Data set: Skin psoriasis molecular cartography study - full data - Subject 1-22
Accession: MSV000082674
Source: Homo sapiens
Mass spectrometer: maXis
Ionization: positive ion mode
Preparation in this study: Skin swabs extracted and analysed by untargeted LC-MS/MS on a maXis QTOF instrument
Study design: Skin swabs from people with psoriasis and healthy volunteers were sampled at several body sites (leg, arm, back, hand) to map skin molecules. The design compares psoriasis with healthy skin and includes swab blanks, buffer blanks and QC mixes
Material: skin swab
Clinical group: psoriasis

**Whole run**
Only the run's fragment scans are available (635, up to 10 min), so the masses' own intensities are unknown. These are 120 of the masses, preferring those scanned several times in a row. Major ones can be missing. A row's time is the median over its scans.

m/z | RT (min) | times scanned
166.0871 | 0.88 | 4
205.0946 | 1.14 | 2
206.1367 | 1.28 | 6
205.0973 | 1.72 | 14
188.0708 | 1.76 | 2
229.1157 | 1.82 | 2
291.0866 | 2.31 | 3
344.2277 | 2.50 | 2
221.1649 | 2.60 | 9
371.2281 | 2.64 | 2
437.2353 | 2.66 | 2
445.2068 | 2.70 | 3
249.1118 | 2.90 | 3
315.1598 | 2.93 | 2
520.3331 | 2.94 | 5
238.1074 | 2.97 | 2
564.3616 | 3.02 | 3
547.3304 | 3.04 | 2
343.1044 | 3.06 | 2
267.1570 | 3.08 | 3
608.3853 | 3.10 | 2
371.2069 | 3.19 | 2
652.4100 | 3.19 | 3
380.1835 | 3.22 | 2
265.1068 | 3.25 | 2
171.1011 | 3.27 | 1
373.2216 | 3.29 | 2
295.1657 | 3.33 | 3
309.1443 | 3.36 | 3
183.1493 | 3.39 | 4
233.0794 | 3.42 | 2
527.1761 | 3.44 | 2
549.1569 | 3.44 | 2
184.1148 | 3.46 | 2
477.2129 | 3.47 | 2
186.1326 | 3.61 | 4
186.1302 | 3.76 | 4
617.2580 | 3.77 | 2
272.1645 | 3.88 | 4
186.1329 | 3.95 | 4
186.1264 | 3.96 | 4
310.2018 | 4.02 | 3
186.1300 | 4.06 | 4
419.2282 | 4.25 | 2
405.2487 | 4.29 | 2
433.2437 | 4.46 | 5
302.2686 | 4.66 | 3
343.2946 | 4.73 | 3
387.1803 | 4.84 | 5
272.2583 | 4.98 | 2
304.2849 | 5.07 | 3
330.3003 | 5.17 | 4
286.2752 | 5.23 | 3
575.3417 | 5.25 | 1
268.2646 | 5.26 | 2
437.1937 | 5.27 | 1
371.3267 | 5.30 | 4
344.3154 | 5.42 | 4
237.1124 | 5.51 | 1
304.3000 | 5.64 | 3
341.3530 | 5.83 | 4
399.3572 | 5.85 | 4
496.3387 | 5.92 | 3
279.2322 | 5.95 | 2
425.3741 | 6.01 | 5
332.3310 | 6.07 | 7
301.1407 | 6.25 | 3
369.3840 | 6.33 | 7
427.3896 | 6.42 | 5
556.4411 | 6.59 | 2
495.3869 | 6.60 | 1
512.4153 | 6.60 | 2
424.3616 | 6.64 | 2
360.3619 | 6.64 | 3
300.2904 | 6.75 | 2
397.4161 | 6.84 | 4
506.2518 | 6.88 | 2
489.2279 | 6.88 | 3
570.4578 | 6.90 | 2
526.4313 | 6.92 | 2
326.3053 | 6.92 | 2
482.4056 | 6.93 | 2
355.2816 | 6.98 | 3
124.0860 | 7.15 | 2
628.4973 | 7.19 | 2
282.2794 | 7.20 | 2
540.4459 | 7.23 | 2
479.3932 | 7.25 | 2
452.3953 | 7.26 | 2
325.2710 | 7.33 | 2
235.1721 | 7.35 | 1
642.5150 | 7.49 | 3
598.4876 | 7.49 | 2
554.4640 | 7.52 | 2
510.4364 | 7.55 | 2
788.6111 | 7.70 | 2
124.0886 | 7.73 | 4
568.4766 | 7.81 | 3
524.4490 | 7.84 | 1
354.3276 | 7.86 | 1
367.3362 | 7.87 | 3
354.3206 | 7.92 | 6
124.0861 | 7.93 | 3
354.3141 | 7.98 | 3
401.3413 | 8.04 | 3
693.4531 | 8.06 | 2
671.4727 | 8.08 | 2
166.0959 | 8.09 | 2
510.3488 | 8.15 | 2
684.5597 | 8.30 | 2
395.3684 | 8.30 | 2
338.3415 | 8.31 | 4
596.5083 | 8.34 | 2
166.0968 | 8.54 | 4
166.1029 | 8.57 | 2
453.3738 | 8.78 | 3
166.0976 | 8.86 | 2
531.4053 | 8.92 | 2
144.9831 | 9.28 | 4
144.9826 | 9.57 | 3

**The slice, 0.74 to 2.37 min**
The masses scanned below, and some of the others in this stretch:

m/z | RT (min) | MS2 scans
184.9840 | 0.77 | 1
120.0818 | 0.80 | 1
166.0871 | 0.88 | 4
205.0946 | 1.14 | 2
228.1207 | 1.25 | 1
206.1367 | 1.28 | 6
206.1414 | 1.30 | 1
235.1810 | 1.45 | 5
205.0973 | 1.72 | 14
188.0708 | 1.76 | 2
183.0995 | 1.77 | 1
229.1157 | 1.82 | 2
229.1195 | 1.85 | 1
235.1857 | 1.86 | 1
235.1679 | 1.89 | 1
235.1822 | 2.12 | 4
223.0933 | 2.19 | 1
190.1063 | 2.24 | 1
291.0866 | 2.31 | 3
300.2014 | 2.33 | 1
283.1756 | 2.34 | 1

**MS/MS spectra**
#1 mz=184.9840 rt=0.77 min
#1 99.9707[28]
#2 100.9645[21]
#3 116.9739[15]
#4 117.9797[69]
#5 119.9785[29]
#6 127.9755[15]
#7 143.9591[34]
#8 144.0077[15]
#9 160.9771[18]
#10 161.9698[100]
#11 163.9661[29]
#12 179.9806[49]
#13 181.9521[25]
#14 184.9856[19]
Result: Reads as inorganic or metal-containing ion. Confidence 0.80.

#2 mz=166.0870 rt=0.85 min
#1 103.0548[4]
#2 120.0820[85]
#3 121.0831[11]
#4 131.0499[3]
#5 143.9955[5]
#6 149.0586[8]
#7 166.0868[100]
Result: Best ion formula, uncertain: C9H12NO2+. This scan alone may not settle the call.

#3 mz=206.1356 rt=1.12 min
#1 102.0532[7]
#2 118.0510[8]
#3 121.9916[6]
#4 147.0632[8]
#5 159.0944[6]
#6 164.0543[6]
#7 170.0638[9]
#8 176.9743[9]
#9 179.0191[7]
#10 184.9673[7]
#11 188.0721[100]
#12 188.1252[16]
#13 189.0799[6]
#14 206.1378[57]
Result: Mass differences fit H2O to 188.1252. No formula scored well. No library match.

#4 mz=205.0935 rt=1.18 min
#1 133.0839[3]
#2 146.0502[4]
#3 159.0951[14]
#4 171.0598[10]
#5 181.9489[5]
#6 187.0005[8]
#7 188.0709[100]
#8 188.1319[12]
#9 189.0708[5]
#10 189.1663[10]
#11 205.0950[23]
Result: Best ion formula, uncertain: C9H14N2NaO2+.

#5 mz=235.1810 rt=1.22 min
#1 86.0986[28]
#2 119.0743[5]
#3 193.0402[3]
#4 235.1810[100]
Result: Best ion formula, uncertain: C14H23N2O+.

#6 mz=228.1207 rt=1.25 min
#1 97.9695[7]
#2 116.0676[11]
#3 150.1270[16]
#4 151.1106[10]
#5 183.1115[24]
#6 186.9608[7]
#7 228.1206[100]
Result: Composition C9H19NNaO4+; not identified further. This ion alone may not settle the call.

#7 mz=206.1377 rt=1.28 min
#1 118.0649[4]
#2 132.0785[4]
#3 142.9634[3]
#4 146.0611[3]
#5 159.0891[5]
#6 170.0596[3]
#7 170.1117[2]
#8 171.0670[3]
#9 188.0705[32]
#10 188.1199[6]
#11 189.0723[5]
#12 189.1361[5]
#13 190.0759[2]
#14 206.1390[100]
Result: Composition C9H20NO4+; not identified further.

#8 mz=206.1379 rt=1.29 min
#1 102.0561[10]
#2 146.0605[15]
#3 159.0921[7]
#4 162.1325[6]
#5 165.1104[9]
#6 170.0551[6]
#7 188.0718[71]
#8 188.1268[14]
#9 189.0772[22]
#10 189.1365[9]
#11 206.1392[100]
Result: Best ion formula, uncertain: C9H20NO4+.

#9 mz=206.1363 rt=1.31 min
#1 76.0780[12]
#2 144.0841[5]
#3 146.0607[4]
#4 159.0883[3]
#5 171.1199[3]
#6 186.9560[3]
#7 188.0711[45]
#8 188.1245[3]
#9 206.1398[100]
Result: Best ion formula, uncertain: C9H20NO4+.

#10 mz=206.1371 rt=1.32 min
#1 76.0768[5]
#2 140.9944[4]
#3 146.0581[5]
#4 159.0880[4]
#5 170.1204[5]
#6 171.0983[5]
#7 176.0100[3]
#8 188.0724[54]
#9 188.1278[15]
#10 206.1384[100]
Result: Best ion formula, uncertain: C9H20NO4+. This scan alone may not settle the call.

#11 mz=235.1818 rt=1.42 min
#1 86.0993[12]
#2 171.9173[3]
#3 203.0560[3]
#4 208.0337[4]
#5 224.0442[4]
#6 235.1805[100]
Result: Best ion formula, uncertain: C14H23N2O+. This scan alone may not settle the call.

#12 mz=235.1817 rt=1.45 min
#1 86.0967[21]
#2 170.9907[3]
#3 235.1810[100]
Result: Ion C14H23N2O+, likely [M+H]+ of C14H22N2O; structure open. This scan alone may not settle the call. Confidence 0.78.
Assigned peaks:
- 235.1810 precursor
- 86.0967 C5H12N+

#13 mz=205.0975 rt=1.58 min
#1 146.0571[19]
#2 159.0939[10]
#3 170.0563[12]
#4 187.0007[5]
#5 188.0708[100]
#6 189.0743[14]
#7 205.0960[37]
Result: Tentatively Tryptophan, NC(Cc1c[nH]c2ccccc12)C(=O)O (C11H12N2O2, [M+H]+). This scan alone may not settle the call. Confidence 0.70.
Ranked candidates for C11H12N2O2 [M+H]+:
- Tryptophan, NC(Cc1c[nH]c2ccccc12)C(=O)O, p=0.70
- not listed, p=0.30
Assigned peaks:
- 205.0960 precursor
- 188.0708 C11H10NO2+ (NH3 lost)

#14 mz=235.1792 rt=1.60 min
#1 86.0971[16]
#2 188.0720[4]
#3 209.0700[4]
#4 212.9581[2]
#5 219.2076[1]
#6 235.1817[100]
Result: Ion C14H23N2O+, likely [M+H]+ of C14H22N2O; structure open. Confidence 0.81.
Assigned peaks:
- 235.1817 precursor
- 86.0971 C5H12N+

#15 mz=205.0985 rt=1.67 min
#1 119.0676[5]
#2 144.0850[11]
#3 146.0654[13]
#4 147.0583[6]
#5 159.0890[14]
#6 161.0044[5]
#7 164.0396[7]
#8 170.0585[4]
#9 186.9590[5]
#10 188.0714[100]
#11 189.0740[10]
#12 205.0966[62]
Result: [M+H]+ of C11H12N2O2; a weak lead is Tryptophan, NC(Cc1c[nH]c2ccccc12)C(=O)O or something close to it. This scan alone may not settle the call. Confidence 0.58.
Ranked candidates for C11H12N2O2 [M+H]+:
- Tryptophan, NC(Cc1c[nH]c2ccccc12)C(=O)O, p=0.37
- 2-(1H-indol-3-ylmethylamino)acetic acid, O=C(O)CNCc1c[nH]c2ccccc12, p=0.08
- not listed, p=0.55
Assigned peaks:
- 205.0966 precursor
- 188.0714 C11H10NO2+ (NH3 lost)

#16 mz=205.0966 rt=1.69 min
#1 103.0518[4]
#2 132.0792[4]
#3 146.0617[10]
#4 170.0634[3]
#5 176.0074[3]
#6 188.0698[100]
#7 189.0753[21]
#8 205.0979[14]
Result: [M+H]+ of C11H12N2O2, probably Tryptophan, NC(Cc1c[nH]c2ccccc12)C(=O)O. This scan alone may not settle the call. Confidence 0.70.
Ranked candidates for C11H12N2O2 [M+H]+:
- Tryptophan, NC(Cc1c[nH]c2ccccc12)C(=O)O, p=0.70
- not listed, p=0.30
Assigned peaks:
- 205.0979 precursor
- 188.0698 C11H10NO2+ (NH3 lost)

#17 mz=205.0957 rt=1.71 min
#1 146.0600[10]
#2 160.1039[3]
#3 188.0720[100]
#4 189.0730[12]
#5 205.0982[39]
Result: Best ion formula, uncertain: C11H13N2O2+. This scan alone may not settle the call.

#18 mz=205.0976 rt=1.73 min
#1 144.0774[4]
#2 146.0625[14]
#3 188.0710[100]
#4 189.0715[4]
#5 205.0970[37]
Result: [M+H]+ of C11H12N2O2, probably Tryptophan, NC(Cc1c[nH]c2ccccc12)C(=O)O. Confidence 0.83. Class: Indoles and derivatives.
Ranked candidates for C11H12N2O2 [M+H]+:
- Tryptophan, NC(Cc1c[nH]c2ccccc12)C(=O)O, p=0.83
- not listed, p=0.17
Assigned peaks:
- 205.0970 precursor
- 188.0710 C11H10NO2+ (NH3 lost)

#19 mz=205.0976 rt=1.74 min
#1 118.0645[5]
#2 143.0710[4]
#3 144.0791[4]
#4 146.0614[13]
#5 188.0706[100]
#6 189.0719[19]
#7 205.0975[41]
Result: Tentatively Tryptophan, NC(Cc1c[nH]c2ccccc12)C(=O)O (C11H12N2O2, [M+H]+). This scan alone may not settle the call. Confidence 0.69.
Ranked candidates for C11H12N2O2 [M+H]+:
- Tryptophan, NC(Cc1c[nH]c2ccccc12)C(=O)O, p=0.69
- not listed, p=0.31
Assigned peaks:
- 205.0975 precursor
- 188.0706 C11H10NO2+ (NH3 lost)
- 118.0645 C8H8N+ (C3H5NO2 lost)

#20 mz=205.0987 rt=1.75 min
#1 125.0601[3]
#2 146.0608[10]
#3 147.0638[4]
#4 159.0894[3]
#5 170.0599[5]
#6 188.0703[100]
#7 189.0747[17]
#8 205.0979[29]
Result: [M+H]+ of C11H12N2O2, probably Tryptophan, NC(Cc1c[nH]c2ccccc12)C(=O)O. Confidence 0.82. Class: Indoles and derivatives.
Ranked candidates for C11H12N2O2 [M+H]+:
- Tryptophan, NC(Cc1c[nH]c2ccccc12)C(=O)O, p=0.82
- not listed, p=0.18
Assigned peaks:
- 205.0979 precursor
- 188.0703 C11H10NO2+ (NH3 lost)
- 170.0599 C11H8NO+ (H2O + NH3 lost)
- 146.0608 C9H8NO+ (C2H5NO lost)

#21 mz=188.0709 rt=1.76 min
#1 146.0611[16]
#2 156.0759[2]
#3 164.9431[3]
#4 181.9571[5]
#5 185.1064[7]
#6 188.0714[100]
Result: Elutes with scan 16, and the two masses fit one molecule, C11H12N2O2, as [M+H]+ there and [M+H-NH3]+ here. That would make the ion C11H10NO2+.

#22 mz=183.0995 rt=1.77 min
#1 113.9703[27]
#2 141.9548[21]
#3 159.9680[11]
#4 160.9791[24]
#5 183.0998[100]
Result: Best ion formula, uncertain: C6H11N6O+. This scan alone may not settle the call.

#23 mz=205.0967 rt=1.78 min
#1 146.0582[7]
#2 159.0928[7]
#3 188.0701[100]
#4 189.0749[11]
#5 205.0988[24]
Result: [M+H]+ of C11H12N2O2, probably Tryptophan, NC(Cc1c[nH]c2ccccc12)C(=O)O. This scan alone may not settle the call. Confidence 0.71.
Ranked candidates for C11H12N2O2 [M+H]+:
- Tryptophan, NC(Cc1c[nH]c2ccccc12)C(=O)O, p=0.71
- not listed, p=0.29
Assigned peaks:
- 205.0988 precursor
- 188.0701 C11H10NO2+ (NH3 lost)

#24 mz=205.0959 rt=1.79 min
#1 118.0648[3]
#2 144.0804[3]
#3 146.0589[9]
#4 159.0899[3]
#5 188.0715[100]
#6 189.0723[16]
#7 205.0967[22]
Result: [M+H]+ of C11H12N2O2, probably Tryptophan, NC(Cc1c[nH]c2ccccc12)C(=O)O. Confidence 0.83. Class: Indoles and derivatives.
Ranked candidates for C11H12N2O2 [M+H]+:
- Tryptophan, NC(Cc1c[nH]c2ccccc12)C(=O)O, p=0.83
- not listed, p=0.17
Assigned peaks:
- 205.0967 precursor
- 188.0715 C11H10NO2+ (NH3 lost)
- 146.0589 C9H8NO+ (C2H5NO lost)

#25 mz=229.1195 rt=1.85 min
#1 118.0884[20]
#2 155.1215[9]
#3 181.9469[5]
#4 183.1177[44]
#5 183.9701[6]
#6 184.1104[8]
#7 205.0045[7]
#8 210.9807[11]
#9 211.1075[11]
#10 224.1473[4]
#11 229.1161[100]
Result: Composition C10H17N2O4+; not identified further. This scan alone may not settle the call.

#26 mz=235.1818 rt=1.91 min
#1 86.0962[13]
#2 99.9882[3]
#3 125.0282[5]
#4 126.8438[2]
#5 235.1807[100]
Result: Best ion formula, uncertain: C14H23N2O+. Confidence 0.53.
Assigned peaks:
- 235.1807 precursor
- 86.0962 C5H12N+

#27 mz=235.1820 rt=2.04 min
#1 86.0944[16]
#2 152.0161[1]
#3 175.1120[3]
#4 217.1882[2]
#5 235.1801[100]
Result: Best ion formula, uncertain: C14H23N2O+. This scan alone may not settle the call.

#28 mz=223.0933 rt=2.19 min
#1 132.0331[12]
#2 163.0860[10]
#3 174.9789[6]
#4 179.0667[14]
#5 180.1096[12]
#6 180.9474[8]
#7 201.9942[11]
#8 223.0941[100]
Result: Best ion formula, uncertain: C10H16NaO4+. This scan alone may not settle the call.

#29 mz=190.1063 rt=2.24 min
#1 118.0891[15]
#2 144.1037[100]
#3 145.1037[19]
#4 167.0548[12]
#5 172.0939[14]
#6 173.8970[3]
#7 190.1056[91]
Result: Composition C8H16NO4+; not identified further. This scan alone may not settle the call.

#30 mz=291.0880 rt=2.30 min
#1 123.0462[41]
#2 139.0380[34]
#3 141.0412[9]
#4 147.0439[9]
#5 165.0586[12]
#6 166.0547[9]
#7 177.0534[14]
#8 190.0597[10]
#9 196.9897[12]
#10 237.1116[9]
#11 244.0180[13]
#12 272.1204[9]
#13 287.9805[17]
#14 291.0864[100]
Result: Best ion formula, uncertain: C15H15O6+.

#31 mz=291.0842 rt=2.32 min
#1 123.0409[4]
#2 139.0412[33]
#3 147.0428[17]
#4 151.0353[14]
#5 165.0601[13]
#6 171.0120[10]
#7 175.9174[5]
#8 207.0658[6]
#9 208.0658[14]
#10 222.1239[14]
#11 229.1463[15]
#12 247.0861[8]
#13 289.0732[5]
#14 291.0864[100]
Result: Composition C15H15O6+; not identified further. This scan alone may not settle the call.

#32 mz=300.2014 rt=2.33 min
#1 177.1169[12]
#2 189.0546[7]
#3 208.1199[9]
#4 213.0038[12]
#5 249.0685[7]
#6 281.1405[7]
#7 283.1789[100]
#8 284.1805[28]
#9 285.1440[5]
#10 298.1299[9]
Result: Best ion formula, uncertain: C12H30NO7+. This ion alone may not settle the call.

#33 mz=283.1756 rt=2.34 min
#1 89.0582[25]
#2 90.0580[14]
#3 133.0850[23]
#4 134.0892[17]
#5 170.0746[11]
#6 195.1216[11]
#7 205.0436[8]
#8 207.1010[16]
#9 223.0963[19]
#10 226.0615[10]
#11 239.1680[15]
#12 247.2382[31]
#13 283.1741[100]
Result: Composition C12H27O7+; not identified further. This scan alone may not settle the call.

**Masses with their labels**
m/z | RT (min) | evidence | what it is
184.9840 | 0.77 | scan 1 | probably an inorganic or metal-containing ion
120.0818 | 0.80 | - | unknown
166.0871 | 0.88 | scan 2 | tentatively C9H12NO2+
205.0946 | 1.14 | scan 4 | tentatively C9H14N2NaO2+
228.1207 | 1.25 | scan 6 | probably C9H19NNaO4+
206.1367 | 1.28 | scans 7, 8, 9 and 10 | probably C9H20NO4+
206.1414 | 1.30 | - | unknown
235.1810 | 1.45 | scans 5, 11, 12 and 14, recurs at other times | probably C14H22N2O [M+H]+ (perhaps background, or a peak's tail)
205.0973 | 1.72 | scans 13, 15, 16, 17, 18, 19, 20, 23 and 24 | likely Tryptophan, C11H12N2O2 [M+H]+
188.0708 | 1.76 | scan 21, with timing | probably [M+H-NH3]+ of the molecule that gives 205.0973 (likely Tryptophan)
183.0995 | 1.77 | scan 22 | tentatively C6H11N6O+
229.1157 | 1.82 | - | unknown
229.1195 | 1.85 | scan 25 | probably C10H17N2O4+
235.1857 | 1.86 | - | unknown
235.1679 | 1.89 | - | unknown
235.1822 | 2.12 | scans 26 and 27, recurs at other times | tentatively C14H23N2O+ (perhaps background, or a peak's tail)
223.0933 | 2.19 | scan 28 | tentatively C10H16NaO4+
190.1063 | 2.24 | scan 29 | probably C8H16NO4+
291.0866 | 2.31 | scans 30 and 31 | tentatively C15H15O6+
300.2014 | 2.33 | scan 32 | tentatively C12H30NO7+
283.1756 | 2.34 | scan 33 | probably C12H27O7+

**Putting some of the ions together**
- At 1.72 min, 2 masses probably come from one molecule, likely Tryptophan (C11H12N2O2): 205.0973 [M+H]+ and 188.0708 [M+H-NH3]+.